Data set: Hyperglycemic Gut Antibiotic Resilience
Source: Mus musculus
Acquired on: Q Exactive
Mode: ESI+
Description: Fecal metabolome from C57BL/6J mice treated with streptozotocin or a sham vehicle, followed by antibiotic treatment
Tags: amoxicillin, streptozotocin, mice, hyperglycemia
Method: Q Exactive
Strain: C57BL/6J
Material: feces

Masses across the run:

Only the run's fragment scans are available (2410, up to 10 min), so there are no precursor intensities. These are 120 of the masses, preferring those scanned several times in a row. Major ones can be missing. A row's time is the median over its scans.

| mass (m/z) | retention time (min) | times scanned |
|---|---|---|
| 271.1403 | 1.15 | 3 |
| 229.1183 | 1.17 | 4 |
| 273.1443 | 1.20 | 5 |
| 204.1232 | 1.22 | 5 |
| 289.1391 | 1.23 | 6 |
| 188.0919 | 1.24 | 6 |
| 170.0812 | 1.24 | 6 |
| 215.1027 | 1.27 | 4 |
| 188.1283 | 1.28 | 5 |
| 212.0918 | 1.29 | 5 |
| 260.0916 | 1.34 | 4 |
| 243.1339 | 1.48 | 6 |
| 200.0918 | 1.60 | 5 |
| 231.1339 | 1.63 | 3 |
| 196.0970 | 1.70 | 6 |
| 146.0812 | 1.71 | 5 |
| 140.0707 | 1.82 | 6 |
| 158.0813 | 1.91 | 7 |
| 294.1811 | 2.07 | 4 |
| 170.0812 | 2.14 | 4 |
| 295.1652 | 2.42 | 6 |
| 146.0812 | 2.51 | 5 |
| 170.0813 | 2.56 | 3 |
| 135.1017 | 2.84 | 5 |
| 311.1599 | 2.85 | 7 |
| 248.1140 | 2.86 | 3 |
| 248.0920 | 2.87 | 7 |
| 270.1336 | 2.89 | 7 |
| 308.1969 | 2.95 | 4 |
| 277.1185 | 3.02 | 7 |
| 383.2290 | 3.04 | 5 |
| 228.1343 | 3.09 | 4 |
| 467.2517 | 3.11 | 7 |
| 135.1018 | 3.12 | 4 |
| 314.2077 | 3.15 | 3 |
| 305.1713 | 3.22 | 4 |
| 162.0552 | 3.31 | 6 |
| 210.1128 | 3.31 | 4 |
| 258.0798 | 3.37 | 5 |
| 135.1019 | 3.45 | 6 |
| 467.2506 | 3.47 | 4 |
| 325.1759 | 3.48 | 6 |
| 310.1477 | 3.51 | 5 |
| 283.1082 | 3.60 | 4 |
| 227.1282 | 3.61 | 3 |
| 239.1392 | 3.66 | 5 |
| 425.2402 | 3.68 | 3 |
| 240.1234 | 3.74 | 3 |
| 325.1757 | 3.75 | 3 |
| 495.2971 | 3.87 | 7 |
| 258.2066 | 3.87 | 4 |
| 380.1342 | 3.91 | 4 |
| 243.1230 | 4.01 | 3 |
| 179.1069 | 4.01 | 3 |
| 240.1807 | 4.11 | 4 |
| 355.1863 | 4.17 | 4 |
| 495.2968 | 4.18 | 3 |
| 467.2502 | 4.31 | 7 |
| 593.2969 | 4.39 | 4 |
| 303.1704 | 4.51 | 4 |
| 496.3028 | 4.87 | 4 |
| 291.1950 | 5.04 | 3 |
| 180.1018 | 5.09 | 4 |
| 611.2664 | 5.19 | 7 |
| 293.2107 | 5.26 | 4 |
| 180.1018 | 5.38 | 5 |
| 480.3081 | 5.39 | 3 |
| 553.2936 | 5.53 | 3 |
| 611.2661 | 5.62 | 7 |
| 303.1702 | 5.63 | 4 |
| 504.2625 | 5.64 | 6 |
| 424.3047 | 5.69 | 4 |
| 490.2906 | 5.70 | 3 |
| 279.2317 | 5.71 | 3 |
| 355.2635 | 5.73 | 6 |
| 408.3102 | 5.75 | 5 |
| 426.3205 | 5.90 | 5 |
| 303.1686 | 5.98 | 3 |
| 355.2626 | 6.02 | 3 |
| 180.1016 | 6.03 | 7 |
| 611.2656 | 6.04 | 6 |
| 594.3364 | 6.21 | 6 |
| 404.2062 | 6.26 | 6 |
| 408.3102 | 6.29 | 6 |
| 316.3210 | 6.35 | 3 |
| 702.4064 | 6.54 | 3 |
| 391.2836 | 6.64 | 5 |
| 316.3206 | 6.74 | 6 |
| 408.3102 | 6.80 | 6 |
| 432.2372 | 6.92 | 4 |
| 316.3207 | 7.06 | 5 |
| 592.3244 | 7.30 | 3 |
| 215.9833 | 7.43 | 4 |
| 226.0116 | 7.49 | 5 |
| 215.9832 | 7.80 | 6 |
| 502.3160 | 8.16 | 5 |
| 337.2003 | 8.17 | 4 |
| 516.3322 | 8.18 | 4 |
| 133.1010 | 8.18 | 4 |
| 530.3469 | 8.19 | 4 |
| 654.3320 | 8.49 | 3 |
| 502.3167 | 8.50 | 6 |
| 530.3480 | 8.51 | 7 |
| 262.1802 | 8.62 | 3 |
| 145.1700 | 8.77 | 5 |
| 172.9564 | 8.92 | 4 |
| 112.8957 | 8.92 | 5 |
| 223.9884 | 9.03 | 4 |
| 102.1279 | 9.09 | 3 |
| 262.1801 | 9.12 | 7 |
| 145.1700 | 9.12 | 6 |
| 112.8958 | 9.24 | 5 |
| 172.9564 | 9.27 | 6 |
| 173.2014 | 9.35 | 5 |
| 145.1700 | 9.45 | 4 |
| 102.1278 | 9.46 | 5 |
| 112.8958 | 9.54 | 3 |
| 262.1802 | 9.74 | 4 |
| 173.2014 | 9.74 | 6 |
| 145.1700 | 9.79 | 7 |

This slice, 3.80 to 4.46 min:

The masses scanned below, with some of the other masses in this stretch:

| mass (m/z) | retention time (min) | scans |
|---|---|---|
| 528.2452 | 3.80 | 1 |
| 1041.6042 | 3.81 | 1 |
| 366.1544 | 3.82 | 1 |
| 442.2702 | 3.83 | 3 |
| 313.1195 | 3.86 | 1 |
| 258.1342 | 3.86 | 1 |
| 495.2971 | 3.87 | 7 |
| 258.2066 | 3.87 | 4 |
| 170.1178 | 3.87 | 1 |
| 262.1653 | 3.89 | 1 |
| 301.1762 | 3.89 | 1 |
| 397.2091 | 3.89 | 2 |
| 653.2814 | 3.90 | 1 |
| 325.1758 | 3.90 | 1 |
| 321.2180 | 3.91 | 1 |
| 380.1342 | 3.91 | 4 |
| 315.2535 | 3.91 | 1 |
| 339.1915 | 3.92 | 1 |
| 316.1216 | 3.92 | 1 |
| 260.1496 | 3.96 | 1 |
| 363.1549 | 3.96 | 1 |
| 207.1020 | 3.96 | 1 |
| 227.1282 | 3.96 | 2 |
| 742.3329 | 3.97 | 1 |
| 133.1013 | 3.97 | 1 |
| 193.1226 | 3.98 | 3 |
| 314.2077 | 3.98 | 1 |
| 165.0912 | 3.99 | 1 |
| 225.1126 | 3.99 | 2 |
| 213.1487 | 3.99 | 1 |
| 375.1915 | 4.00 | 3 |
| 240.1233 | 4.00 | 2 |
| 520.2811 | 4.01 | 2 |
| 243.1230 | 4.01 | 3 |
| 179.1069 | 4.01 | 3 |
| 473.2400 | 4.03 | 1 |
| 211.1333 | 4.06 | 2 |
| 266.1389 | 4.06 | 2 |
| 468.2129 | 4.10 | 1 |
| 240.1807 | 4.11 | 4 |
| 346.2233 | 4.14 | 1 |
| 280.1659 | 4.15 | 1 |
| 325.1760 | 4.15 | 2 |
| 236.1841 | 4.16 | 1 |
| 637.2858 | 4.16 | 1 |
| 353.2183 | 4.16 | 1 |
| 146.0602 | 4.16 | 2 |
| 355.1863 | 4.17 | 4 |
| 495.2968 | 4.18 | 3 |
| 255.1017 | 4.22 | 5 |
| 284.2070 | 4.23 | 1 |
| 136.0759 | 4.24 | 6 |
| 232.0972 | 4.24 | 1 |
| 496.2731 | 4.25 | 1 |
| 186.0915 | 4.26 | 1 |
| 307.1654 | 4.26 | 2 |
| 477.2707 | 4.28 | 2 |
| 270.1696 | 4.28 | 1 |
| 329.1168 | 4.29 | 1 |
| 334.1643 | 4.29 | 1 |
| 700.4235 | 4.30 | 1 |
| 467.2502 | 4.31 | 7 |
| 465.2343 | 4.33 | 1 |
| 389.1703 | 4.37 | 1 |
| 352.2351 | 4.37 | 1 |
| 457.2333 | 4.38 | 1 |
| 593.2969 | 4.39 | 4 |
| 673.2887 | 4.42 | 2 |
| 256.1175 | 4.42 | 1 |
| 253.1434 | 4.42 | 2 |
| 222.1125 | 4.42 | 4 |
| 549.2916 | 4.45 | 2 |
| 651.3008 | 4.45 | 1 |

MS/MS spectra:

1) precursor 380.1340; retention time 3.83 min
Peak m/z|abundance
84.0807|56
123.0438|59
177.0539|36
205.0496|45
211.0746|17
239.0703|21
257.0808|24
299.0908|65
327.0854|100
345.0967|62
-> Ion formula C18H22NO8+; adduct and structure open.
Peak assignments: 345.0967 C18H17O7+ (loss of H2O + NH3); 327.0854 C18H15O6+ (loss of 2 H2O + NH3); 299.0908 C17H15O5+; 257.0808 C15H13O4+ (loss of C3H9NO4); 239.0703 C15H11O3+; 211.0746 C14H11O2+ (loss of C4H11NO6); 205.0496 C11H9O4+ (loss of C7H13NO4); 177.0539 C10H9O3+; 123.0438 C7H7O2+

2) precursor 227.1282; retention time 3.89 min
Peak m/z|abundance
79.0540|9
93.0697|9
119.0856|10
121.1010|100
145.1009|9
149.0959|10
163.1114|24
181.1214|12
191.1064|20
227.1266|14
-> Ion formula C12H19O4+; adduct and structure open.
Peak assignments: 227.1266 C12H19O4+ (precursor); 191.1064 C12H15O2+ (loss of 2 H2O); 181.1214 C11H17O2+ (loss of CH2O2); 163.1114 C11H15O+ (loss of CH2O2 + H2O); 149.0959 C10H13O+ (loss of C2H6O3); 145.1009 C11H13+; 121.1010 C9H13+ (loss of C3H6O4); 119.0856 C9H11+ (loss of C3H8O4); 93.0697 C7H9+ (loss of C5H10O4); 79.0540 C6H7+ (loss of C6H12O4)

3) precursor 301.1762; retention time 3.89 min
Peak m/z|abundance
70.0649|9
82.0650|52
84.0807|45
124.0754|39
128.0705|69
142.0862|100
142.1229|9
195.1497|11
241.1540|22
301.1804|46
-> Likely formula C14H24N2O5 ([M+H]+, ion C14H25N2O5+).
Peak assignments: 241.1540 C12H21N2O3+ (loss of C2H4O2); 195.1497 C11H19N2O+ (loss of C3H6O4); 142.1229 C8H16NO+ (loss of C6H9NO4); 142.0862 C7H12NO2+ (loss of C7H13NO3); 128.0705 C6H10NO2+ (loss of C8H15NO3); 124.0754 C7H10NO+ (loss of C7H15NO4); 84.0807 C5H10N+; 82.0650 C5H8N+; 70.0649 C4H8N+

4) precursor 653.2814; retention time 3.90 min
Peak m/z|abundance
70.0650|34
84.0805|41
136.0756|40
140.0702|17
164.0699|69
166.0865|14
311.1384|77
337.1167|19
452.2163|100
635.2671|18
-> Best ion formula, uncertain: C33H41N4O10+.
Peak assignments: 635.2671 C33H39N4O9+ (loss of H2O); 452.2163 C25H30N3O5+; 337.1167 C19H17N2O4+; 311.1384 C18H19N2O3+; 166.0865 C9H12NO2+; 164.0699 C9H10NO2+; 140.0702 C7H10NO2+; 136.0756 C8H10NO+; 84.0805 C5H10N+; 70.0650 C4H8N+

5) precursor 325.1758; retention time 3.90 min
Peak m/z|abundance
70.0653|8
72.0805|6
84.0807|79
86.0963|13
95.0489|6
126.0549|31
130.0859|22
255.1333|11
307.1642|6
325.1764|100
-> Likely formula C16H24N2O5 ([M+H]+, ion C16H25N2O5+). Class: Carboxylic acids and derivatives.
Peak assignments: 325.1764 C16H25N2O5+ (precursor); 307.1642 C16H23N2O4+ (loss of H2O); 255.1333 C12H19N2O4+ (loss of C4H6O); 130.0859 C6H12NO2+ (loss of C10H13NO3); 126.0549 C6H8NO2+ (loss of C10H17NO3); 95.0489 C6H7O+; 86.0963 C5H12N+; 84.0807 C5H10N+; 72.0805 C4H10N+; 70.0653 C4H8N+

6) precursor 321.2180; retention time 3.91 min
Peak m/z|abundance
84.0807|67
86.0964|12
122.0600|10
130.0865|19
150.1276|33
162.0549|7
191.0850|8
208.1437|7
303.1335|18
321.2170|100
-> Fragments with one fitting formula: 150.1276 C10H16N+, 130.0865 C6H12NO2+, 122.0600 C7H8NO+, 86.0964 C5H12N+, 84.0807 C5H10N+. Often a marker: 86.0964 (leucine or isoleucine immonium), 84.0807 (lysine or pipecolate immonium); isomers are possible. No confident formula. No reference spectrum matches.

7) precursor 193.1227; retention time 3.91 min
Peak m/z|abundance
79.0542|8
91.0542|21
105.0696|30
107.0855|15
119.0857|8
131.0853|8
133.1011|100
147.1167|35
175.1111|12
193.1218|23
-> Ion formula C12H17O2+; adduct and structure open.
Peak assignments: 193.1218 C12H17O2+ (precursor); 175.1111 C12H15O+ (loss of H2O); 147.1167 C11H15+ (loss of CH2O2); 133.1011 C10H13+ (loss of C2H4O2); 131.0853 C10H11+ (loss of C2H6O2); 119.0857 C9H11+ (loss of C3H6O2); 107.0855 C8H11+ (loss of C4H6O2); 105.0696 C8H9+ (loss of C4H8O2); 91.0542 C7H7+ (loss of C5H10O2); 79.0542 C6H7+ (loss of C6H10O2)

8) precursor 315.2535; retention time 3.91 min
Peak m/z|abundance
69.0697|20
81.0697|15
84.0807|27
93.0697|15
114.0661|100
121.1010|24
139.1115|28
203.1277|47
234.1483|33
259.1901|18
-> Losses from the precursor: C4H8 to 259.1901. Fragments with one fitting formula: 139.1115 C9H15O+, 114.0661 C4H8N3O+, 93.0697 C7H9+, 84.0807 C5H10N+, 81.0697 C6H9+, 69.0697 C5H9+. Often a marker: 84.0807 (lysine or pipecolate immonium); isomers are possible. No confident formula. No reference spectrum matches.

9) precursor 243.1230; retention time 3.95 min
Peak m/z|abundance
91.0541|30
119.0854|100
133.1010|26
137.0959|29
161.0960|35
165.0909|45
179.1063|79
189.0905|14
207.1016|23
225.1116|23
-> Ion formula C12H19O5+; adduct and structure open.
Peak assignments: 225.1116 C12H17O4+ (loss of H2O); 207.1016 C12H15O3+ (loss of 2 H2O); 189.0905 C12H13O2+ (loss of 3 H2O); 179.1063 C11H15O2+ (loss of CH2O2 + H2O); 165.0909 C10H13O2+ (loss of C2H6O3); 161.0960 C11H13O+; 137.0959 C9H13O+ (loss of C3H6O4); 133.1010 C10H13+ (loss of C2H6O5); 119.0854 C9H11+ (loss of C3H8O5); 91.0541 C7H7+ (loss of C5H12O5)

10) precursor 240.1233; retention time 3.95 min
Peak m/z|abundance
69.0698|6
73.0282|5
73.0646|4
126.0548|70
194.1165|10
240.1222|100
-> Ion formula C12H18NO4+; adduct and structure open.
Peak assignments: 240.1222 C12H18NO4+ (precursor); 194.1165 C11H16NO2+ (loss of CH2O2); 126.0548 C6H8NO2+ (loss of C6H10O2); 73.0646 C4H9O+ (loss of C8H9NO3); 73.0282 C3H5O2+ (loss of C9H13NO2); 69.0698 C5H9+ (loss of C7H9NO4)

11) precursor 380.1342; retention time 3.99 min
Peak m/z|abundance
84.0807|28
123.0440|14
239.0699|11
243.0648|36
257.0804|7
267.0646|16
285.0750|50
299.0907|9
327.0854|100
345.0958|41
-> Ion formula C18H22NO8+; adduct and structure open.
Peak assignments: 345.0958 C18H17O7+ (loss of H2O + NH3); 327.0854 C18H15O6+ (loss of 2 H2O + NH3); 299.0907 C17H15O5+; 285.0750 C16H13O5+; 267.0646 C16H11O4+; 257.0804 C15H13O4+ (loss of C3H9NO4); 243.0648 C14H11O4+ (loss of C4H11NO4); 239.0699 C15H11O3+; 123.0440 C7H7O2+

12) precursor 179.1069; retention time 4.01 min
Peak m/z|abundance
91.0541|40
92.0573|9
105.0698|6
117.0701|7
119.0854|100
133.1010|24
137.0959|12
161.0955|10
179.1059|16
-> Ion formula C11H15O2+; adduct and structure open.
Peak assignments: 179.1059 C11H15O2+ (precursor); 161.0955 C11H13O+ (loss of H2O); 137.0959 C9H13O+ (loss of C2H2O); 133.1010 C10H13+ (loss of CH2O2); 119.0854 C9H11+ (loss of C2H4O2); 117.0701 C9H9+ (loss of C2H6O2); 105.0698 C8H9+ (loss of C3H6O2); 91.0541 C7H7+ (loss of C4H8O2)

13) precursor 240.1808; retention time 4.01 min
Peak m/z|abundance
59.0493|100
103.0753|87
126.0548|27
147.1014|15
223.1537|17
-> [M+NH4]+ of C10H22O5: Tetraglyme, COCCOCCOCCOCCOC.
Structure candidates for C10H22O5 [M+NH4]+, most likely first: 0.99 Tetraglyme, COCCOCCOCCOCCOC; 0.01 not listed
Peak assignments: 223.1537 C10H23O5+ (loss of NH3); 147.1014 C7H15O3+; 103.0753 C5H11O2+; 59.0493 C3H7O+

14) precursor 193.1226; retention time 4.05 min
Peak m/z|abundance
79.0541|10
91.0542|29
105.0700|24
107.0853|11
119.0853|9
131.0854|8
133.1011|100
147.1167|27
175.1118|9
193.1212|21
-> Ion formula C12H17O2+; adduct and structure open.
Peak assignments: 193.1212 C12H17O2+ (precursor); 175.1118 C12H15O+ (loss of H2O); 147.1167 C11H15+ (loss of CH2O2); 133.1011 C10H13+ (loss of C2H4O2); 131.0854 C10H11+ (loss of C2H6O2); 119.0853 C9H11+ (loss of C3H6O2); 107.0853 C8H11+ (loss of C4H6O2); 105.0700 C8H9+ (loss of C4H8O2); 91.0542 C7H7+ (loss of C5H10O2); 79.0541 C6H7+ (loss of C6H10O2)

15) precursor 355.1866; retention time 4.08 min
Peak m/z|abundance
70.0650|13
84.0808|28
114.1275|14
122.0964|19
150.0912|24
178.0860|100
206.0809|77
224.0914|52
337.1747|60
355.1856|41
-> Likely formula C17H26N2O6 ([M+H]+, ion C17H27N2O6+).
Peak assignments: 355.1856 C17H27N2O6+ (precursor); 337.1747 C17H25N2O5+ (loss of H2O); 224.0914 C11H14NO4+ (loss of C6H13NO2); 206.0809 C11H12NO3+ (loss of C6H15NO3); 178.0860 C10H12NO2+ (loss of C7H15NO4); 150.0912 C9H12NO+; 122.0964 C8H12N+; 114.1275 C7H16N+; 84.0808 C5H10N+; 70.0650 C4H8N+

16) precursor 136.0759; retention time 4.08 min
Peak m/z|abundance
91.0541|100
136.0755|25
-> Ion formula C8H10NO+; adduct and structure open.
Peak assignments: 136.0755 C8H10NO+ (precursor); 91.0541 C7H7+ (loss of CH3NO)

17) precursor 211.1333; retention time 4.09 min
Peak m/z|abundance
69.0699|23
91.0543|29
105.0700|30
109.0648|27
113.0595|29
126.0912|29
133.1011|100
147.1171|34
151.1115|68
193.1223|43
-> [M+H]+, C12H18O3, CCC=CCC1C(=O)CCC1CC(=O)O, Jasmonic acid [level 2].
Peak assignments: 193.1223 C12H17O2+ (loss of H2O); 151.1115 C10H15O+ (loss of C2H4O2); 147.1171 C11H15+ (loss of CH2O2 + H2O); 133.1011 C10H13+ (loss of C2H6O3); 113.0595 C6H9O2+ (loss of C6H10O); 109.0648 C7H9O+ (loss of C5H10O2); 105.0700 C8H9+ (loss of C4H10O3); 91.0543 C7H7+ (loss of C5H12O3); 69.0699 C5H9+ (loss of C7H10O3)

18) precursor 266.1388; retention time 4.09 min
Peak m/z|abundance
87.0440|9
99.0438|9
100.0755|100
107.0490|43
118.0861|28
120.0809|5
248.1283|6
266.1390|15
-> Ion formula C14H20NO4+; adduct and structure open.
Peak assignments: 266.1390 C14H20NO4+ (precursor); 248.1283 C14H18NO3+ (loss of H2O); 120.0809 C8H10N+ (loss of C6H10O4); 118.0861 C5H12NO2+ (loss of C9H8O2); 107.0490 C7H7O+ (loss of C7H13NO3); 100.0755 C5H10NO+ (loss of C9H10O3); 99.0438 C5H7O2+ (loss of C9H13NO2); 87.0440 C4H7O2+ (loss of C10H13NO2)

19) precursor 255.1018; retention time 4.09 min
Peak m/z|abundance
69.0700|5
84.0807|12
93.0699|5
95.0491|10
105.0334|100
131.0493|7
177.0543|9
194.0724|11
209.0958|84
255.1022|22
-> Neutral formula C16H14O3 ([M+H]+); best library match Ketoprofen, SMILES c1(C(C)C(=O)O)cccc(C(=O)c2ccccc2)c1.
Peak assignments: 255.1022 C16H15O3+ (precursor); 209.0958 C15H13O+ (loss of CH2O2); 194.0724 C14H10O+•; 177.0543 C10H9O3+ (loss of C6H6); 131.0493 C9H7O+ (loss of C7H8O2); 105.0334 C7H5O+ benzoyl; 95.0491 C6H7O+ (loss of C10H8O2); 93.0699 C7H9+ (loss of C9H6O3)

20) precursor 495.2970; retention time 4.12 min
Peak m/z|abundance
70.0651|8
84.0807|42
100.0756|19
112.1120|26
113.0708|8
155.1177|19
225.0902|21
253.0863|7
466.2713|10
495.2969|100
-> Likely formula C28H38N4O4 ([M+H]+, ion C28H39N4O4+).
Structure candidates for C28H38N4O4 [M+H]+, most likely first: 0.17 O=C1CC2NCCCNCCCCN(CCCN1)C(=O)CCc1ccc(O)c(c1)Oc1ccc2cc1 (in silico); 0.03 O=C1CC2NCCCNCCCCN(CCCN1)C(=O)C(Cc1ccc(O)cc1)c1cc2ccc1O (in silico); 0.80 not listed
Peak assignments: 495.2969 C28H39N4O4+ (precursor); 466.2713 C27H36N3O4+ (loss of CH3N); 253.0863 C16H13O3+; 225.0902 C15H13O2+; 155.1177 C8H15N2O+; 113.0708 C5H9N2O+; 112.1120 C7H14N+; 100.0756 C5H10NO+; 84.0807 C5H10N+; 70.0651 C4H8N+

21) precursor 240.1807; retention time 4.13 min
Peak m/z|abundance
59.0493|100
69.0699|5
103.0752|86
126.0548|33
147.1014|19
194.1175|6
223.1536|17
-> [M+NH4]+ of C10H22O5: Tetraglyme, COCCOCCOCCOCCOC. Class: Organooxygen compounds.
Structure candidates for C10H22O5 [M+NH4]+, most likely first: 0.99 Tetraglyme, COCCOCCOCCOCCOC; 0.01 not listed
Peak assignments: 223.1536 C10H23O5+ (loss of NH3); 147.1014 C7H15O3+; 103.0752 C5H11O2+; 69.0699 C5H9+; 59.0493 C3H7O+

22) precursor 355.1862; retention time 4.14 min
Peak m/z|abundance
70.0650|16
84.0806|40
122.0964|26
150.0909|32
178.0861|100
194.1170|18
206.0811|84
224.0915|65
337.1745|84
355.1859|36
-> Likely formula C17H26N2O6 ([M+H]+, ion C17H27N2O6+).
Peak assignments: 355.1859 C17H27N2O6+ (precursor); 337.1745 C17H25N2O5+ (loss of H2O); 224.0915 C11H14NO4+ (loss of C6H13NO2); 206.0811 C11H12NO3+ (loss of C6H15NO3); 194.1170 C11H16NO2+ (loss of C6H11NO4); 178.0861 C10H12NO2+ (loss of C7H15NO4); 150.0909 C9H12NO+; 122.0964 C8H12N+; 84.0806 C5H10N+; 70.0650 C4H8N+

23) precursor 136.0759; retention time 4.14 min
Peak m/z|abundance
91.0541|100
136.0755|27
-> Ion formula C8H10NO+; adduct and structure open.
Peak assignments: 136.0755 C8H10NO+ (precursor); 91.0541 C7H7+ (loss of CH3NO)

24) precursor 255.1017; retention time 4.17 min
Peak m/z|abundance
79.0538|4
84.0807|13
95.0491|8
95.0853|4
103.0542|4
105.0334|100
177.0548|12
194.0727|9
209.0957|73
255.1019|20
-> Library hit: Ketoprofen; C16H14O3; [M+H]+; CC(C(=O)O)c1cccc(C(=O)c2ccccc2)c1.
Peak assignments: 255.1019 C16H15O3+ (precursor); 209.0957 C15H13O+ (loss of CH2O2); 177.0548 C10H9O3+ (loss of C6H6); 105.0334 C7H5O+ benzoyl; 103.0542 C8H7+ (loss of C8H8O3); 95.0491 C6H7O+ (loss of C10H8O2); 79.0538 C6H7+ (loss of C10H8O3)

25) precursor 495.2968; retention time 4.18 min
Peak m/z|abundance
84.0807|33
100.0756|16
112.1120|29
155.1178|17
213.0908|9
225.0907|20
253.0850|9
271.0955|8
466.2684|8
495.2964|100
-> Likely formula C28H38N4O4 ([M+H]+, ion C28H39N4O4+). Class: Macrolactams.
Structure candidates for C28H38N4O4 [M+H]+, most likely first: 0.17 O=C1CC2NCCCNCCCCN(CCCN1)C(=O)CCc1ccc(O)c(c1)Oc1ccc2cc1 (in silico); 0.03 O=C1CC2NCCCNCCCCN(CCCN1)C(=O)C(Cc1ccc(O)cc1)c1cc2ccc1O (in silico); 0.80 not listed
Peak assignments: 495.2964 C28H39N4O4+ (precursor); 466.2684 C27H36N3O4+ (loss of CH3N); 271.0955 C16H15O4+; 253.0850 C16H13O3+; 225.0907 C15H13O2+; 213.0908 C14H13O2+; 155.1178 C8H15N2O+; 112.1120 C7H14N+; 100.0756 C5H10NO+; 84.0807 C5H10N+

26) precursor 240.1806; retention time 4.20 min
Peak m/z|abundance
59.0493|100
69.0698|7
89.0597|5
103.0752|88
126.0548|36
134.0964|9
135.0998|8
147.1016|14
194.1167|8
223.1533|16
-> [M+NH4]+ of C10H22O5: Tetraglyme, COCCOCCOCCOCCOC.
Structure candidates for C10H22O5 [M+NH4]+, most likely first: 0.97 Tetraglyme, COCCOCCOCCOCCOC; 0.03 not listed
Peak assignments: 223.1533 C10H23O5+ (loss of NH3); 147.1016 C7H15O3+; 103.0752 C5H11O2+; 89.0597 C4H9O2+; 69.0698 C5H9+; 59.0493 C3H7O+

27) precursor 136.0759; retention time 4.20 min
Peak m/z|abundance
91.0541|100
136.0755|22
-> Ion formula C8H10NO+; adduct and structure open.
Peak assignments: 136.0755 C8H10NO+ (precursor); 91.0541 C7H7+ (loss of CH3NO)

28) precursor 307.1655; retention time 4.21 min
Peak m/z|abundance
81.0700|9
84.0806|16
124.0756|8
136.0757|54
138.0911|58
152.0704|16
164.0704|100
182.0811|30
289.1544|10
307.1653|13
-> Ion formula C16H23N2O4+; adduct and structure open.
Peak assignments: 307.1653 C16H23N2O4+ (precursor); 289.1544 C16H21N2O3+ (loss of H2O); 182.0811 C9H12NO3+ (loss of C7H11NO); 164.0704 C9H10NO2+ (loss of C7H13NO2); 152.0704 C8H10NO2+ (loss of C8H13NO2); 138.0911 C8H12NO+ (loss of C8H11NO3); 136.0757 C8H10NO+ (loss of C8H13NO3); 124.0756 C7H10NO+ (loss of C9H13NO3); 84.0806 C5H10N+; 81.0700 C6H9+

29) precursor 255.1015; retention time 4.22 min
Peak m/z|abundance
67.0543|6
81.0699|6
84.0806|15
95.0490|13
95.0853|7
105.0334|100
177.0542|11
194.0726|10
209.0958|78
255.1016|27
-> Neutral formula C16H14O3 ([M+H]+); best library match Ketoprofen, SMILES CC(C(=O)O)c1cccc(C(=O)c2ccccc2)c1.
Peak assignments: 255.1016 C16H15O3+ (precursor); 209.0958 C15H13O+ (loss of CH2O2); 177.0542 C10H9O3+ (loss of C6H6); 105.0334 C7H5O+ benzoyl; 95.0490 C6H7O+ (loss of C10H8O2)

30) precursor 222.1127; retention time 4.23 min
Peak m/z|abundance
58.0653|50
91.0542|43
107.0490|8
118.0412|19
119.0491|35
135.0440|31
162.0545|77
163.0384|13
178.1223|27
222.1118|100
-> Ion formula C12H16NO3+; adduct and structure open.
Peak assignments: 222.1118 C12H16NO3+ (precursor); 178.1223 C11H16NO+ (loss of CO2); 163.0384 C9H7O3+ (loss of C3H9N); 162.0545 C9H8NO2+ (loss of C3H8O); 135.0440 C8H7O2+ (loss of C4H9NO); 119.0491 C8H7O+ (loss of C4H9NO2); 118.0412 C8H6O+•; 107.0490 C7H7O+ (loss of C5H9NO2); 91.0542 C7H7+ (loss of C5H9NO3); 58.0653 C3H8N+ (loss of C9H8O3)

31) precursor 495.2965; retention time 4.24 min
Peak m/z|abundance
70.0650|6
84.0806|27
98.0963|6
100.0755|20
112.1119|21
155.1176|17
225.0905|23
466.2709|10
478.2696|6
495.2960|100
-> Likely formula C28H38N4O4 ([M+H]+, ion C28H39N4O4+). Class: Macrolactams.
Structure candidates for C28H38N4O4 [M+H]+, most likely first: 0.17 O=C1CC2NCCCNCCCCN(CCCN1)C(=O)CCc1ccc(O)c(c1)Oc1ccc2cc1 (in silico); 0.03 O=C1CC2NCCCNCCCCN(CCCN1)C(=O)C(Cc1ccc(O)cc1)c1cc2ccc1O (in silico); 0.80 not listed
Peak assignments: 495.2960 C28H39N4O4+ (precursor); 478.2696 C28H36N3O4+ (loss of NH3); 466.2709 C27H36N3O4+ (loss of CH3N); 225.0905 C15H13O2+; 155.1176 C8H15N2O+; 112.1119 C7H14N+; 100.0755 C5H10NO+; 98.0963 C6H12N+; 84.0806 C5H10N+; 70.0650 C4H8N+

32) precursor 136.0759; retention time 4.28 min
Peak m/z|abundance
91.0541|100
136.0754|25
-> Ion formula C8H10NO+; adduct and structure open.
Peak assignments: 136.0754 C8H10NO+ (precursor); 91.0541 C7H7+ (loss of CH3NO)

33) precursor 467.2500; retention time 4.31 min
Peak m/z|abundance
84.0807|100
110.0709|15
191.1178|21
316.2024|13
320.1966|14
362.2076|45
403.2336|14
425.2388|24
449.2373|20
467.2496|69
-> Likely formula C22H34N4O7 ([M+H]+, ion C22H35N4O7+). Class: Carboxylic acids and derivatives.
Peak assignments: 467.2496 C22H35N4O7+ (precursor); 449.2373 C22H33N4O6+ (loss of H2O); 425.2388 C20H33N4O6+ (loss of C2H2O); 403.2336 C21H31N4O4+ (loss of CH2O2 + H2O); 362.2076 C19H28N3O4+ (loss of C3H7NO3); 320.1966 C17H26N3O3+ (loss of C5H9NO4); 316.2024 C18H26N3O2+ (loss of C4H9NO5); 191.1178 C11H15N2O+; 110.0709 C5H8N3+; 84.0807 C5H10N+

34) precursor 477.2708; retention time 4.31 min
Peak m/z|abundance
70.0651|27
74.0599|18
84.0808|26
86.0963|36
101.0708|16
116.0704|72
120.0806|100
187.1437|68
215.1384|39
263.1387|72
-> Likely formula C24H36N4O6 ([M+H]+, ion C24H37N4O6+).
Structure candidates for C24H36N4O6 [M+H]+, most likely first: 0.19 CCC(C)C(NC(=O)C(N)C(C)O)C(=O)NC(Cc1ccccc1)C(=O)N1CCCC1C(=O)O (in silico); 0.03 CC(C)CC(NC(=O)C(N)C(C)O)C(=O)NC(Cc1ccccc1)C(=O)N1CCCC1C(=O)O (in silico); 0.78 not listed
Peak assignments: 263.1387 C14H19N2O3+; 215.1384 C10H19N2O3+; 187.1437 C9H19N2O2+; 120.0806 C8H10N+; 116.0704 C5H10NO2+; 101.0708 C4H9N2O+; 86.0963 C5H12N+; 84.0808 C5H10N+; 74.0599 C3H8NO+; 70.0651 C4H8N+

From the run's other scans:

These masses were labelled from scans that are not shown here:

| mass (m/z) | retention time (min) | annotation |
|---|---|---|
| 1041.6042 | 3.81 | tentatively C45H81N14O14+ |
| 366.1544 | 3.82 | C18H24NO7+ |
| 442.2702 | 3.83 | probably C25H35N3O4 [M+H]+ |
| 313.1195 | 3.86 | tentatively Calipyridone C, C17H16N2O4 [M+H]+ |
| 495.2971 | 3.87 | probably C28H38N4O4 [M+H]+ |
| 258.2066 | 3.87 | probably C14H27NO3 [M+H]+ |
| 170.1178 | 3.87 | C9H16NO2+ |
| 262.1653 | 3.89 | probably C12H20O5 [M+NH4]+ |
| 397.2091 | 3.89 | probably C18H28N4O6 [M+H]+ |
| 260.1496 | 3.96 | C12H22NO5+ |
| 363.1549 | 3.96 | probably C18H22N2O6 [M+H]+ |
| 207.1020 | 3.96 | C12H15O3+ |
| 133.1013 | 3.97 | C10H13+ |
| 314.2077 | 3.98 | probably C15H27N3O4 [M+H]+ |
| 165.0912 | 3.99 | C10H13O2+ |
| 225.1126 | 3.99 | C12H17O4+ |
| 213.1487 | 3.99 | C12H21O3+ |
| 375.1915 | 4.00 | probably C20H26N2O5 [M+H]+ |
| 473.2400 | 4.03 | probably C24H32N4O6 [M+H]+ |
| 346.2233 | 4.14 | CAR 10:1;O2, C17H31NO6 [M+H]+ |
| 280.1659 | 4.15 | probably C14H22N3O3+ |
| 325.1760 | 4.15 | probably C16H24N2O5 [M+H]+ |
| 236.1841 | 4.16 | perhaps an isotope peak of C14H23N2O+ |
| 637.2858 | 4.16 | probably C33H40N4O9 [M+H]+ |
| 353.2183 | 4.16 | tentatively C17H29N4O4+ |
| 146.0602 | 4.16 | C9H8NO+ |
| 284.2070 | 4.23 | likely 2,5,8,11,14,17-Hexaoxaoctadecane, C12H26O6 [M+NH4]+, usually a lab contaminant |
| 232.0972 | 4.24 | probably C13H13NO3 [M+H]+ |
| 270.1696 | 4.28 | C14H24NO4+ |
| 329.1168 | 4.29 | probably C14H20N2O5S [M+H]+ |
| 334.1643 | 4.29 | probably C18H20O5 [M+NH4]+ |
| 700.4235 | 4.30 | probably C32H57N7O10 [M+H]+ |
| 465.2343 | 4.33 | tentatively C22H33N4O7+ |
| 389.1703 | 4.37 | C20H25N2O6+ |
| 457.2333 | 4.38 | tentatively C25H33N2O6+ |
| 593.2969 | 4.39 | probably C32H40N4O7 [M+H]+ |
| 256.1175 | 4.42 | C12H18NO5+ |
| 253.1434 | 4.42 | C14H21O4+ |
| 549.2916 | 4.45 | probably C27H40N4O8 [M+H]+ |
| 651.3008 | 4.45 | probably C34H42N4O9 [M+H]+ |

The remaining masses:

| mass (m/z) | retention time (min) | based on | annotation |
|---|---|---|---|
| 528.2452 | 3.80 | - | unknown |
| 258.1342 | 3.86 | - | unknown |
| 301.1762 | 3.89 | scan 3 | probably C14H24N2O5 [M+H]+ |
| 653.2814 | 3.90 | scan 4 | tentatively C33H41N4O10+ |
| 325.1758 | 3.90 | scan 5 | probably C16H24N2O5 [M+H]+ |
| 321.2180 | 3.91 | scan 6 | unknown |
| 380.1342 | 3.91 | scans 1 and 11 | C18H22NO8+ |
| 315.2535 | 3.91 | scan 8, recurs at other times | unknown (perhaps background, or a peak's tail) |
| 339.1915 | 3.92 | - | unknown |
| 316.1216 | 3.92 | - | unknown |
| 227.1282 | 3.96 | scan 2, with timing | probably [M+H-H2O]+ of the molecule that gives 262.1653 (C12H20O5) |
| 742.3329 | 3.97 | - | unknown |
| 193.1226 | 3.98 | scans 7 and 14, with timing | probably [M+H-H2O]+ of the molecule that gives 211.1333 (putatively Jasmonic acid) |
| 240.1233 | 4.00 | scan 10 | C12H18NO4+ |
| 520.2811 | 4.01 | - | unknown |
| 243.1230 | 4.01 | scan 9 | C12H19O5+ |
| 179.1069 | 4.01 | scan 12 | C11H15O2+ |
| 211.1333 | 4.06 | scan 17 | putatively Jasmonic acid, C12H18O3 [M+H]+ |
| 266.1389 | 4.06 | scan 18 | C14H20NO4+ |
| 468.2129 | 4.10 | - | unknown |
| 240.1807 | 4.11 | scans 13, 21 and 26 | Tetraglyme, C10H22O5 [M+NH4]+, usually a lab contaminant |
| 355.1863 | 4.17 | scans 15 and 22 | probably C17H26N2O6 [M+H]+ |
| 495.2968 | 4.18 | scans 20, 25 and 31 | probably C28H38N4O4 [M+H]+ |
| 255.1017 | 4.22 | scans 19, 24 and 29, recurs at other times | putatively Ketoprofen, C16H14O3 [M+H]+ (perhaps background, or a peak's tail) |
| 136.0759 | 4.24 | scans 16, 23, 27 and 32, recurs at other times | C8H10NO+ (perhaps background, or a peak's tail) |
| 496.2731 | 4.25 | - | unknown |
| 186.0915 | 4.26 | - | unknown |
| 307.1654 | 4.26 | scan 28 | C16H23N2O4+ |
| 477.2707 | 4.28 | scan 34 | probably C24H36N4O6 [M+H]+ |
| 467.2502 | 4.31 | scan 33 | probably C22H34N4O7 [M+H]+ |
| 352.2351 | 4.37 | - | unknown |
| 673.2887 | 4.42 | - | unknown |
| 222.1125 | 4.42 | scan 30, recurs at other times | C12H16NO3+ (perhaps background, or a peak's tail) |

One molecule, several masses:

- At 3.89 min, 2 masses probably come from one molecule, C12H20O5: 262.1653 [M+NH4]+ and 227.1282 [M+H-H2O]+.
- At 4.06 min, 2 masses probably come from one molecule, putatively Jasmonic acid (C12H18O3): 211.1333 [M+H]+ and 193.1226 [M+H-H2O]+.